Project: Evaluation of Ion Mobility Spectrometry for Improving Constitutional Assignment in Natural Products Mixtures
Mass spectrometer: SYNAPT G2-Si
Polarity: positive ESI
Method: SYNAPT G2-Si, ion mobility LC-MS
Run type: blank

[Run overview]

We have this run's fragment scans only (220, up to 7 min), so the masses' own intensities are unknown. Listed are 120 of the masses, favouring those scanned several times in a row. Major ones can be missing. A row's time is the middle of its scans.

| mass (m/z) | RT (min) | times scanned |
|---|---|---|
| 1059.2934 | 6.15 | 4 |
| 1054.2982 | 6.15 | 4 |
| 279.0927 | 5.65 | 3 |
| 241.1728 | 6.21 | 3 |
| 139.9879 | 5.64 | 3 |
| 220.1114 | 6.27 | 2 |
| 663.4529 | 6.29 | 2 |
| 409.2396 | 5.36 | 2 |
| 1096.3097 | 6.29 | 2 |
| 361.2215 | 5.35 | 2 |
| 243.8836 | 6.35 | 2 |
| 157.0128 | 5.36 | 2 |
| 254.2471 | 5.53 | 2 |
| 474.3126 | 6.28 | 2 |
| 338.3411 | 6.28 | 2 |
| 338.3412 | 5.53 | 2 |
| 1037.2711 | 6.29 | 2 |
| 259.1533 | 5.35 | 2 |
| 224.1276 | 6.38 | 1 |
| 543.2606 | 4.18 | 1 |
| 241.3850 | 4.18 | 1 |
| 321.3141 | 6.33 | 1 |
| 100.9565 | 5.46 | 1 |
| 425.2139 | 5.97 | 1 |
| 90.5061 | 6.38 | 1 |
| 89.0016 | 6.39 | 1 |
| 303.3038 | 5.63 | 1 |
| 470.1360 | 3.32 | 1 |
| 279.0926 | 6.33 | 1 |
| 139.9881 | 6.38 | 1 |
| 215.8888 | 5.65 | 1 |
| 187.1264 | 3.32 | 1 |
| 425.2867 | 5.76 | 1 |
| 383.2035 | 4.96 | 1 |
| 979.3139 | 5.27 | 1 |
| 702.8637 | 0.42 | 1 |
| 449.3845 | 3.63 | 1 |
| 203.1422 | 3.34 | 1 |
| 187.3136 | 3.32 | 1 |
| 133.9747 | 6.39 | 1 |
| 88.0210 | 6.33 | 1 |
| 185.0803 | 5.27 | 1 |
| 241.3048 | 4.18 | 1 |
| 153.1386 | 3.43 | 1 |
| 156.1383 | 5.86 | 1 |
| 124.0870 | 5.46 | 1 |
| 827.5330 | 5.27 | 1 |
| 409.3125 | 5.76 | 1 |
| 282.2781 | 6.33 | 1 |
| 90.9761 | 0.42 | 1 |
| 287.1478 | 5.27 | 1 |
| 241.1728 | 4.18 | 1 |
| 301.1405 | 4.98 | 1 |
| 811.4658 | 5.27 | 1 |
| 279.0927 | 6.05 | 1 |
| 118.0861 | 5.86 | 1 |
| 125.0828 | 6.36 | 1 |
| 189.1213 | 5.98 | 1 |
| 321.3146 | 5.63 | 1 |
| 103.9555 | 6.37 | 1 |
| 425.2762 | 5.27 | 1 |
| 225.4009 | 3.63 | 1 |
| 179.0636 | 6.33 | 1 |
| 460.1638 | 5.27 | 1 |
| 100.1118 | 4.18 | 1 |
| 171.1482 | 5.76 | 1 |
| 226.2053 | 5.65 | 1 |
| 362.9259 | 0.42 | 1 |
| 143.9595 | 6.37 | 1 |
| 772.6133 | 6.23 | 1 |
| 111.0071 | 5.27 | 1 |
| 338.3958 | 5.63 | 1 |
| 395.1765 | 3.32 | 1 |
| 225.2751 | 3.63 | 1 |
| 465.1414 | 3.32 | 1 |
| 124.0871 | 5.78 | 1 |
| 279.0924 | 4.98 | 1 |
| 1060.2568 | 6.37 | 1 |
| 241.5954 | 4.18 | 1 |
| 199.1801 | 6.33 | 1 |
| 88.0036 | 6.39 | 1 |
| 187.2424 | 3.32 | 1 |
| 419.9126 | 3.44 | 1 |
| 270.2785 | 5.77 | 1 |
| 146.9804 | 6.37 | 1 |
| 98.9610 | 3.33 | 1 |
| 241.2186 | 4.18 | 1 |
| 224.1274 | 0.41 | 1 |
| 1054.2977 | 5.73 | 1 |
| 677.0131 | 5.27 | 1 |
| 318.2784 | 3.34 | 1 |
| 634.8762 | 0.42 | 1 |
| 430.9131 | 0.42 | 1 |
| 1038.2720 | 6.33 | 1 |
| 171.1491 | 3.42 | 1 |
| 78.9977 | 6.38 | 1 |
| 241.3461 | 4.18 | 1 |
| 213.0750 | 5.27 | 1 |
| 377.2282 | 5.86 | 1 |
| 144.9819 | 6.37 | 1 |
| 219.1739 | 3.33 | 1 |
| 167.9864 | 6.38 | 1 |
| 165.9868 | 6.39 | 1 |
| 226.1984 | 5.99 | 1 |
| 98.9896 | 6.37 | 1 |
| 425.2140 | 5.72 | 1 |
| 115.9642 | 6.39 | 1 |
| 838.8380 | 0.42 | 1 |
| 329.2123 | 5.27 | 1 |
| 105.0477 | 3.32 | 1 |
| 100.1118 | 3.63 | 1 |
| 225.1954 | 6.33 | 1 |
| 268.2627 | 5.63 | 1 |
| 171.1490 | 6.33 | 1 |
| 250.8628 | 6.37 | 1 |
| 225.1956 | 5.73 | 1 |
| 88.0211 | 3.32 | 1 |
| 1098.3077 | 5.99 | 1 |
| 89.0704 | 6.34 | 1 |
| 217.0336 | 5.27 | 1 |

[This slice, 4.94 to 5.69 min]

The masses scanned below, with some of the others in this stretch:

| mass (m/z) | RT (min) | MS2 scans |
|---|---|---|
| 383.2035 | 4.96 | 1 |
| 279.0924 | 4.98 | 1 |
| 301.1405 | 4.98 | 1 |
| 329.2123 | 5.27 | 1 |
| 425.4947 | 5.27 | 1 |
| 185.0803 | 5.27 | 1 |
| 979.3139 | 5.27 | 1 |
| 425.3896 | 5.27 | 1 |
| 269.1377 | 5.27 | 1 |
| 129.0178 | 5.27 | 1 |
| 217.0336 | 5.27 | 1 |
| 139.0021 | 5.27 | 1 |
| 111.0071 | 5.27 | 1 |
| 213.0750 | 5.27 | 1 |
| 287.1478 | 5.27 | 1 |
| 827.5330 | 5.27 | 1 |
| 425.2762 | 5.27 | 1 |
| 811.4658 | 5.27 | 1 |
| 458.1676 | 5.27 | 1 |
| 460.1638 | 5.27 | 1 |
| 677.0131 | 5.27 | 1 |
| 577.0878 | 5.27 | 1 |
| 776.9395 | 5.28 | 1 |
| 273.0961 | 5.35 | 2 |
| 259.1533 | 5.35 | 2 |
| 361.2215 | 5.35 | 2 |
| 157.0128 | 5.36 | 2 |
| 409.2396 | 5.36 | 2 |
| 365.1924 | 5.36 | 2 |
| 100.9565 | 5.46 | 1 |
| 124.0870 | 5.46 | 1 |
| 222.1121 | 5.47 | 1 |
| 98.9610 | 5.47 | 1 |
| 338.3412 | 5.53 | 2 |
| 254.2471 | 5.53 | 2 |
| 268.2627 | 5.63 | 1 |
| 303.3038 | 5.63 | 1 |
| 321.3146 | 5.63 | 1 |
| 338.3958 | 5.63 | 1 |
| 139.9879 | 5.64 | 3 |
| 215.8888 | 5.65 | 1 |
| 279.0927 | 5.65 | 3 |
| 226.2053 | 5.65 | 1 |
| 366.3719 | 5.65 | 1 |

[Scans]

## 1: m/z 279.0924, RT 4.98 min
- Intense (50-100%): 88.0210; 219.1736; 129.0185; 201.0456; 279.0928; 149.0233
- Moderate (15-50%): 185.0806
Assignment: Tentative composition C18H16OP+. Some main peaks are unassigned, so the spectrum may be mixed.

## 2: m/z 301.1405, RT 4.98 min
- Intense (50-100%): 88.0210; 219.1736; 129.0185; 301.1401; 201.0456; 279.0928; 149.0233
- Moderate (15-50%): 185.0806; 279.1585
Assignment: Tentative composition C16H22NaO4+. Some main peaks are unassigned, so the spectrum may be mixed.

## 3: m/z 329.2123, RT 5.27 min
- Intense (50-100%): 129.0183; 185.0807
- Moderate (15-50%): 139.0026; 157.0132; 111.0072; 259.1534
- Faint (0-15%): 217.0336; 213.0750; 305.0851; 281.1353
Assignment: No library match. Formula: undetermined. By mass alone: 129.0183 C5H5O4+, 111.0072 C5H3O3+.

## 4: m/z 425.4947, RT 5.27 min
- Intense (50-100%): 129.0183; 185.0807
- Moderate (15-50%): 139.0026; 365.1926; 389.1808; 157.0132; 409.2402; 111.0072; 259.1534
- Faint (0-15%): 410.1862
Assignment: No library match. Formula: undetermined. By mass alone: 157.0132 C6H5O5+, 129.0183 C5H5O4+, 111.0072 C5H3O3+.

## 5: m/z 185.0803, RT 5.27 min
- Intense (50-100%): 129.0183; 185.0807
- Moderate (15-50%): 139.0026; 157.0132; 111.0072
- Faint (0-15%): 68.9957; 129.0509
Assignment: Tentative composition C9H13O4+. The call may need more than this one scan. Confidence 0.83.
Assigned peaks: 111.0072 = C5H3O3+ loss of C4H10O | 129.0183 = C5H5O4+ loss of C4H8 | 185.0807 = C9H13O4+ (precursor)

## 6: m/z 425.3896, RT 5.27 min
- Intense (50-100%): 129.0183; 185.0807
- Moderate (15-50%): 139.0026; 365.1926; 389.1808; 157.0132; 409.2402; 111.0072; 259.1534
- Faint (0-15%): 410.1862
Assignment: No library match. Formula: undetermined. By mass alone: 157.0132 C6H5O5+, 129.0183 C5H5O4+, 111.0072 C5H3O3+.

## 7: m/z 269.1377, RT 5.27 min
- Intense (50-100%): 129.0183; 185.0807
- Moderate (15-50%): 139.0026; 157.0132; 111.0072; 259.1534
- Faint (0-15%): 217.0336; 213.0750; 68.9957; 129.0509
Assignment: Ion formula C14H21O5+; adduct and structure open. Another ion of the same compound would help confirm this. Confidence 0.94.
Assigned peaks: 111.0072 = C5H3O3+ | 129.0183 = C5H5O4+ | 157.0132 = C6H5O5+ | 185.0807 = C9H13O4+ loss of C5H8O | 213.0750 = C10H13O5+ loss of C4H8

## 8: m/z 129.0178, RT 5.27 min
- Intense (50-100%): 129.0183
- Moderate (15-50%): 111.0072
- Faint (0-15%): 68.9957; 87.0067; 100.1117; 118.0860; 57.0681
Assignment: Ion formula C5H5O4+; adduct and structure open. May be an in-source fragment. Confidence 1.00.
Assigned peaks: 87.0067 = C3H3O3+ loss of C2H2O | 111.0072 = C5H3O3+ loss of H2O | 129.0183 = C5H5O4+ (precursor)

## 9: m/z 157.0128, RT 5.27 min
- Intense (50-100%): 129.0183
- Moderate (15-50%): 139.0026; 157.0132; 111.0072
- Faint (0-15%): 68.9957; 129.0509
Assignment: Ion formula C6H5O5+; adduct and structure open. Confidence 1.00.
Assigned peaks: 111.0072 = C5H3O3+ loss of CH2O2 | 129.0183 = C5H5O4+ loss of CO | 157.0132 = C6H5O5+ (precursor)

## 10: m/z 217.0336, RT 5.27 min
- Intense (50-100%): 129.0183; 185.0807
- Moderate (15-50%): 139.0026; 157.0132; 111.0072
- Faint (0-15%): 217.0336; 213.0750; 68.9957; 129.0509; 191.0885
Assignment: Ion formula C8H9O7+; adduct and structure open. Confidence 0.97. Likely class: Carboxylic acids and derivatives.
Assigned peaks: 111.0072 = C5H3O3+ | 129.0183 = C5H5O4+ loss of C3H4O3 | 157.0132 = C6H5O5+ loss of C2H4O2 | 217.0336 = C8H9O7+ (precursor)
Structure candidates for C8H10O8 [M+H-H2O]+, most likely first: Acetyl citrate, CC(=O)OC(=O)CC(O)(CC(=O)O)C(=O)O 0.10 | Citric acid acetate, CC(=O)OC(CC(=O)O)(CC(=O)O)C(=O)O 0.04 | 3-acetyloxycarbonyl-3-hydroxypentanedioic acid, CC(=O)OC(=O)C(O)(CC(=O)O)CC(=O)O 0.03 | something else 0.83

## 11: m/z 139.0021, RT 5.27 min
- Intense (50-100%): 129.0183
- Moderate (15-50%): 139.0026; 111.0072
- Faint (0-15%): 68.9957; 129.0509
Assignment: Ion formula C6H3O4+; adduct and structure open. May be an in-source fragment. Some main peaks are unassigned, so the spectrum may be mixed.

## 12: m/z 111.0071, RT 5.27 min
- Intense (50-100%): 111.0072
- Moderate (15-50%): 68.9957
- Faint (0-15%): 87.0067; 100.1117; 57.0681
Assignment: Ion formula C5H3O3+; adduct and structure open. Another ion of the same compound would help confirm this.

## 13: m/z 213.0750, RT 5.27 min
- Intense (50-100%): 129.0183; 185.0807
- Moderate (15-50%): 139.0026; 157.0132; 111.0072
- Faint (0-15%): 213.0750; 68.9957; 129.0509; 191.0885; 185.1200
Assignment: Tentative composition C10H13O5+. The call may need more than this one scan. Confidence 0.82.
Assigned peaks: 111.0072 = C5H3O3+ | 129.0183 = C5H5O4+ loss of C5H8O | 157.0132 = C6H5O5+ loss of C4H8 | 185.0807 = C9H13O4+ loss of CO | 213.0750 = C10H13O5+ (precursor)
Structure candidates for C10H12O5 [M+H]+, most likely first: butyl 2-(2,5-dioxofuran-3-yl)acetate, CCCCOC(=O)CC1=CC(=O)OC1=O 0.06 | 5-butoxycarbonylfuran-2-carboxylic acid, CCCCOC(=O)c1ccc(C(=O)O)o1 0.03 | CC(C)COC(=O)C=C1C=C(O)C(=O)O1 0.03 | something else 0.88

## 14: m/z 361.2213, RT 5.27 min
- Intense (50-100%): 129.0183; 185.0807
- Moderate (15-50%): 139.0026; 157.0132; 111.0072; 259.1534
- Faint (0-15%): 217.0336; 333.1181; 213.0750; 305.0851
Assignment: [M+H]+ of C18H32O7, probably Tributyl citrate, CCCCOC(=O)CC(O)(CC(=O)OCCCC)C(=O)OCCCC. Confidence 0.76. Likely class: Carboxylic acids and derivatives.
Assigned peaks: 111.0072 = C5H3O3+ | 129.0183 = C5H5O4+ | 157.0132 = C6H5O5+ | 185.0807 = C9H13O4+ | 259.1534 = C13H23O5+
Structure candidates for C18H32O7 [M+H]+, most likely first: Tributyl citrate, CCCCOC(=O)CC(O)(CC(=O)OCCCC)C(=O)OCCCC 0.76 | dibutyl 2-(1-butylperoxyethenyl)-2-hydroxybutanedioate, C=C(OOCCCC)C(O)(CC(=O)OCCCC)C(=O)OCCCC 0.05 | tris(2-methylpropyl) 2-hydroxypropane-1,2,3-tricarboxylate, CC(C)COC(=O)CC(O)(CC(=O)OCC(C)C)C(=O)OCC(C)C 0.04 | something else 0.15

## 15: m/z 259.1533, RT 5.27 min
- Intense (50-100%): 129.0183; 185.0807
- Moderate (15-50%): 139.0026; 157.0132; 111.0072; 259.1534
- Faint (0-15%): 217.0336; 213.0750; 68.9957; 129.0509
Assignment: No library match. Formula: undetermined. By mass alone: 129.0183 C5H5O4+.

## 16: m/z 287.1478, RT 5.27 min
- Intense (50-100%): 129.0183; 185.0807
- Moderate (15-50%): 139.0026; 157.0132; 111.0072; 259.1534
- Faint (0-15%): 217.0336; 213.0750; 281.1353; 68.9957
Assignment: C14H23O6+; most likely C14H22O6 as [M+H]+. No structure assigned. Confidence 0.83.
Assigned peaks: 111.0072 = C5H3O3+ | 129.0183 = C5H5O4+ | 157.0132 = C6H5O5+ | 185.0807 = C9H13O4+ | 213.0750 = C10H13O5+ loss of C4H10O | 259.1534 = C13H23O5+ loss of CO

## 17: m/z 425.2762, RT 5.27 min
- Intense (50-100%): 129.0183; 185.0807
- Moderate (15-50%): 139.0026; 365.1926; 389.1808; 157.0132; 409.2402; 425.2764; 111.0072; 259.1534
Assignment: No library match. Formula: undetermined. By mass alone: 157.0132 C6H5O5+, 129.0183 C5H5O4+, 111.0072 C5H3O3+.

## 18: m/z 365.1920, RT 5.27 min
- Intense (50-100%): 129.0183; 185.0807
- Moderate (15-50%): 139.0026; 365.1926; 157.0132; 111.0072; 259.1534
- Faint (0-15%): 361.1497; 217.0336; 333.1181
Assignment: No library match. Formula: undetermined. By mass alone: 157.0132 C6H5O5+, 129.0183 C5H5O4+, 111.0072 C5H3O3+.

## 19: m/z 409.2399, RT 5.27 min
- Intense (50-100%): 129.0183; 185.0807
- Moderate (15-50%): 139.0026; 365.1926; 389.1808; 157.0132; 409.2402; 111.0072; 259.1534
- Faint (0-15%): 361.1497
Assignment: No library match. Formula: undetermined. By mass alone: 157.0132 C6H5O5+, 129.0183 C5H5O4+, 111.0072 C5H3O3+.

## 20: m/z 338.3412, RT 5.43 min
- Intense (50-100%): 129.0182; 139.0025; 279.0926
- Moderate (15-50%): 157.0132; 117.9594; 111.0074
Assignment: Ion formula C22H44NO+; adduct and structure open. This scan alone may not settle the call. Some main peaks are unassigned, so the spectrum may be mixed.

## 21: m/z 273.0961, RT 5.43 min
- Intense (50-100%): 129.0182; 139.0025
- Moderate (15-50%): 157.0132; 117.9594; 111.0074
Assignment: C12H17O7+; most likely C12H16O7 as [M+H]+. No structure assigned. Confidence 0.76. Likely class: Carboxylic acids and derivatives.
Assigned peaks: 111.0074 = C5H3O3+ | 129.0182 = C5H5O4+ | 157.0132 = C6H5O5+

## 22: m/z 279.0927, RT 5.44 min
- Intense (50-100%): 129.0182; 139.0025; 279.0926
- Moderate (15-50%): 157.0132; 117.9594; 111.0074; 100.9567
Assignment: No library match. Formula: undetermined.

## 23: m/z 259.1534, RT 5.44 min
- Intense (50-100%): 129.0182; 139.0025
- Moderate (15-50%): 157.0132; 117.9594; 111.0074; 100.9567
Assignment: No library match. Formula: undetermined. By mass alone: 129.0182 C5H5O4+.

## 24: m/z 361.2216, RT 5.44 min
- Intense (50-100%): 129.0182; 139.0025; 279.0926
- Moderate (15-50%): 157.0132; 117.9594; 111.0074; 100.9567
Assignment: [M+H]+ of C18H32O7, probably Tributyl citrate, CCCCOC(=O)CC(O)(CC(=O)OCCCC)C(=O)OCCCC. Confidence 0.75. Likely class: Carboxylic acids and derivatives.
Assigned peaks: 111.0074 = C5H3O3+ | 129.0182 = C5H5O4+ | 157.0132 = C6H5O5+
Structure candidates for C18H32O7 [M+H]+, most likely first: Tributyl citrate, CCCCOC(=O)CC(O)(CC(=O)OCCCC)C(=O)OCCCC 0.75 | dibutyl 2-(1-butylperoxyethenyl)-2-hydroxybutanedioate, C=C(OOCCCC)C(O)(CC(=O)OCCCC)C(=O)OCCCC 0.05 | tris(2-methylpropyl) 2-hydroxypropane-1,2,3-tricarboxylate, CC(C)COC(=O)CC(O)(CC(=O)OCC(C)C)C(=O)OCC(C)C 0.04 | something else 0.16

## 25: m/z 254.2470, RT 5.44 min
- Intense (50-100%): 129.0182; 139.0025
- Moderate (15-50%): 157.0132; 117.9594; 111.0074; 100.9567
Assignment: Tentative composition C16H32NO+. This scan alone may not settle the call. Some main peaks are unassigned, so the spectrum may be mixed.

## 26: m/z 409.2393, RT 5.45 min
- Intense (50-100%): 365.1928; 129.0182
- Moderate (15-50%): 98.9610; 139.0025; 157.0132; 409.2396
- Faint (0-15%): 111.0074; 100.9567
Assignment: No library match. Formula: undetermined. By mass alone: 157.0132 C6H5O5+, 129.0182 C5H5O4+, 111.0074 C5H3O3+.

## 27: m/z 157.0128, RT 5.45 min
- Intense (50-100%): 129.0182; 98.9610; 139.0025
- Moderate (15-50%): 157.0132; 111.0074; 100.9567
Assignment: C6H5O5+; most likely C6H4O5 as [M+H]+. No structure assigned. Confidence 0.88.
Assigned peaks: 111.0074 = C5H3O3+ loss of CH2O2 | 129.0182 = C5H5O4+ loss of CO | 157.0132 = C6H5O5+ (precursor)
Structure candidates for C6H4O5 [M+H]+, most likely first: (5-hydroxy-4-oxopyran-2-yl) formate, O=COc1cc(=O)c(O)co1 0.39 | 6-hydroxy-1,6-dihydrofuro[3,4-c]furan-3,4-dione, O=C1OCC2=C1C(=O)OC2O 0.09 | 6-ethylidene-1,4-dioxane-2,3,5-trione, CC=C1OC(=O)C(=O)OC1=O 0.08 | something else 0.44

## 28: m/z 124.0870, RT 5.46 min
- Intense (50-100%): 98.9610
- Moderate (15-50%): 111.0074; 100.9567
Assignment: Tentative composition C6H10N3+. Some main peaks are unassigned, so the spectrum may be mixed.

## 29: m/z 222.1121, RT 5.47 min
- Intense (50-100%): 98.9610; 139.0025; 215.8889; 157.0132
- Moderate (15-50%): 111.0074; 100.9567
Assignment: Tentative composition C12H16NO3+. Some main peaks are unassigned, so the spectrum may be mixed.

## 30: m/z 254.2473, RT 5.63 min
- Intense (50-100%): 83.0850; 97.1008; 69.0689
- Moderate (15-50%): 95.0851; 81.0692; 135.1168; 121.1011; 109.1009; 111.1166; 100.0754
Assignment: C16H32NO+; most likely C16H31NO as [M+H]+. No structure assigned. Confidence 0.74. Likely class: Fatty Acyls.
Assigned peaks: 69.0689 = C5H9+ | 81.0692 = C6H9+ | 83.0850 = C6H11+ | 95.0851 = C7H11+ | 97.1008 = C7H13+ | 100.0754 = C5H10NO+ | 109.1009 = C8H13+ | 111.1166 = C8H15+ | 121.1011 = C9H13+ | 135.1168 = C10H15+

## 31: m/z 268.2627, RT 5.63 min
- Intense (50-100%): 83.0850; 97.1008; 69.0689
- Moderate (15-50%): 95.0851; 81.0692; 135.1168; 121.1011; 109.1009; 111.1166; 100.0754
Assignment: Ion formula C17H34NO+; adduct and structure open. Confidence 1.00. Likely class: Fatty Acyls.
Assigned peaks: 69.0689 = C5H9+ | 81.0692 = C6H9+ | 83.0850 = C6H11+ | 95.0851 = C7H11+ | 97.1008 = C7H13+ | 100.0754 = C5H10NO+ | 109.1009 = C8H13+ | 111.1166 = C8H15+ | 121.1011 = C9H13+ | 135.1168 = C10H15+

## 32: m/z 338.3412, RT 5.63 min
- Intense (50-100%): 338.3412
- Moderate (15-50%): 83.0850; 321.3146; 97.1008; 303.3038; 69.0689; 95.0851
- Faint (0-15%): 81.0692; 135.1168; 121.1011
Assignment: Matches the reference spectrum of FA 22:1 amide: C22H43NO, ion [M+H]+.
Assigned peaks: 69.0689 = C5H9+ | 81.0692 = C6H9+ | 83.0850 = C6H11+ | 95.0851 = C7H11+ | 97.1008 = C7H13+ | 121.1011 = C9H13+ | 135.1168 = C10H15+ | 303.3038 = C22H39+ loss of H2O + NH3 | 321.3146 = C22H41O+ loss of NH3 | 338.3412 = C22H44NO+ (precursor)

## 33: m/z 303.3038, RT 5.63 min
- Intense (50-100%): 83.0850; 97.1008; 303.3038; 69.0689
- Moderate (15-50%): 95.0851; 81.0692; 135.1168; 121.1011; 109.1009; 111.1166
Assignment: Tentative composition C22H39+. May be an in-source fragment. Confidence 0.82.
Assigned peaks: 69.0689 = C5H9+ | 81.0692 = C6H9+ | 83.0850 = C6H11+ | 95.0851 = C7H11+ | 97.1008 = C7H13+ | 109.1009 = C8H13+ | 111.1166 = C8H15+ | 121.1011 = C9H13+ | 135.1168 = C10H15+ | 303.3038 = C22H39+ (precursor)

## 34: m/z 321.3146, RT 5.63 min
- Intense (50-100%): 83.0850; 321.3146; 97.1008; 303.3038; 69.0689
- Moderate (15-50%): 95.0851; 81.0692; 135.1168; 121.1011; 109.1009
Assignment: Ion formula C22H41O+; adduct and structure open. Confidence 1.00. Likely class: Fatty Acyls.
Assigned peaks: 69.0689 = C5H9+ | 81.0692 = C6H9+ | 83.0850 = C6H11+ | 95.0851 = C7H11+ | 97.1008 = C7H13+ | 109.1009 = C8H13+ | 121.1011 = C9H13+ | 135.1168 = C10H15+ | 303.3038 = C22H39+ loss of H2O | 321.3146 = C22H41O+ (precursor)

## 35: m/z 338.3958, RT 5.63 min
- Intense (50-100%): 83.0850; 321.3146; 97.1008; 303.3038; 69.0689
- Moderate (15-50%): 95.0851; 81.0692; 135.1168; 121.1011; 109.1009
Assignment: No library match. Formula: undetermined. By mass alone: 135.1168 C10H15+, 121.1011 C9H13+, 109.1009 C8H13+, 97.1008 C7H13+, 95.0851 C7H11+, 83.0850 C6H11+, 81.0692 C6H9+.

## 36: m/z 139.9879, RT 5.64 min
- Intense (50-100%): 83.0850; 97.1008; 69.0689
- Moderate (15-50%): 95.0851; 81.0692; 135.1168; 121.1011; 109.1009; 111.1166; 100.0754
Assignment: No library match. Formula: undetermined.

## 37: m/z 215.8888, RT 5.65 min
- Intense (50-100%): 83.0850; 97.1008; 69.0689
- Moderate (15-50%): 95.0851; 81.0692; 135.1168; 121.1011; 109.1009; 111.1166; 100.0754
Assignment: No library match. Formula: undetermined.

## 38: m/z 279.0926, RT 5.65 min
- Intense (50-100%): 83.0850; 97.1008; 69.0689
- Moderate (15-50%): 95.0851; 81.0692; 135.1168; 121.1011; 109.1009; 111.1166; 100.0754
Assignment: Tentative composition C18H16OP+. The call may need more than this one scan.

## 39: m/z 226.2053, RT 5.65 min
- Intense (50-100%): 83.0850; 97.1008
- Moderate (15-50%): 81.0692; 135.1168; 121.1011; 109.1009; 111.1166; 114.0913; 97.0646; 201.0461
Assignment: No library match. Formula: undetermined.

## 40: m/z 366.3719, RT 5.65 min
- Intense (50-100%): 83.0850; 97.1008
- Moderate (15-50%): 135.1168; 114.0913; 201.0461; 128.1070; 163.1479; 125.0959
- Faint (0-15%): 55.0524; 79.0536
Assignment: Tentative composition C24H48NO+. Confidence 0.77.
Assigned peaks: 79.0536 = C6H7+ | 83.0850 = C6H11+ | 97.1008 = C7H13+ | 114.0913 = C6H12NO+ | 125.0959 = C8H13O+ | 128.1070 = C7H14NO+ | 135.1168 = C10H15+ | 163.1479 = C12H19+

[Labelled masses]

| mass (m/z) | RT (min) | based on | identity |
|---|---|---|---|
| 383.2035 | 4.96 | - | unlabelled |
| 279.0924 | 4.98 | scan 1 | tentatively C18H16OP+ (the spectrum may be mixed) |
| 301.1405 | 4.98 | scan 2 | tentatively C16H22NaO4+ (the spectrum may be mixed) |
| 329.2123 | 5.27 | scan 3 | unlabelled |
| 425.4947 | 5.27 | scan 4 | unlabelled |
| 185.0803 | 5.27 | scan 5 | tentatively C9H13O4+ |
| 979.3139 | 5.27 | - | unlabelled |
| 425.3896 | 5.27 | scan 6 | unlabelled |
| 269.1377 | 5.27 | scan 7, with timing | probably [M+H-H2O]+ of the molecule that gives 287.1478 (C14H22O6) |
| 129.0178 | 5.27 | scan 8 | C5H5O4+ |
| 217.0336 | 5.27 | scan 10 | C8H9O7+ |
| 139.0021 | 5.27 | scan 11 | probably C6H3O4+ (the spectrum may be mixed) |
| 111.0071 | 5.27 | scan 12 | probably C5H3O3+ |
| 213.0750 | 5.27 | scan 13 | tentatively C10H13O5+ |
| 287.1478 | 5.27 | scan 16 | probably C14H22O6 [M+H]+ |
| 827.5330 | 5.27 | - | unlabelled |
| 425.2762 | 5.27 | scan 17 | unlabelled |
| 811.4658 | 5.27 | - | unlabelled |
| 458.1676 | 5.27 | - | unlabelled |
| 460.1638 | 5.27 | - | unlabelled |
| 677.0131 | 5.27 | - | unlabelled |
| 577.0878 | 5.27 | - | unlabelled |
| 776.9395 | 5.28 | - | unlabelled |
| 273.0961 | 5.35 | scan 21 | probably C12H16O7 [M+H]+ |
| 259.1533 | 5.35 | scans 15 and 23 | unlabelled |
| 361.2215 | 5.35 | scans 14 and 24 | likely Tributyl citrate, C18H32O7 [M+H]+, usually a lab contaminant |
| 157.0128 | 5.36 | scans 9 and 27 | probably C6H4O5 [M+H]+ |
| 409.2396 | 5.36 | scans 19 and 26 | unlabelled |
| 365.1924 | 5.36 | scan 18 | unlabelled |
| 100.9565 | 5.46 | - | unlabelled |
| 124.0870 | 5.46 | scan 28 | tentatively C6H10N3+ (the spectrum may be mixed) |
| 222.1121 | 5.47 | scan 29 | tentatively C12H16NO3+ (the spectrum may be mixed) |
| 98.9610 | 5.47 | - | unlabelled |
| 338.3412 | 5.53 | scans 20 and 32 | putatively FA 22:1 amide, C22H43NO [M+H]+, usually a lab contaminant |
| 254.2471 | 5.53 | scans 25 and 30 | probably C16H31NO [M+H]+ |
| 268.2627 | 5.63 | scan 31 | C17H34NO+ |
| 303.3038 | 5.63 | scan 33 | tentatively C22H39+ |
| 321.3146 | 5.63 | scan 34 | C22H41O+ |
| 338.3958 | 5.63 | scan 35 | unlabelled |
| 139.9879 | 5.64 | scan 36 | unlabelled |
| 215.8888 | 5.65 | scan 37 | unlabelled |
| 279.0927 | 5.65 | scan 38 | tentatively C18H16OP+ |
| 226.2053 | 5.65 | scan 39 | unlabelled |
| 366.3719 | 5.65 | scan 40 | tentatively C24H48NO+ |

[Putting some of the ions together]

- At 5.27 min, 2 masses probably come from one molecule, C14H22O6: 287.1478 [M+H]+ and 269.1377 [M+H-H2O]+.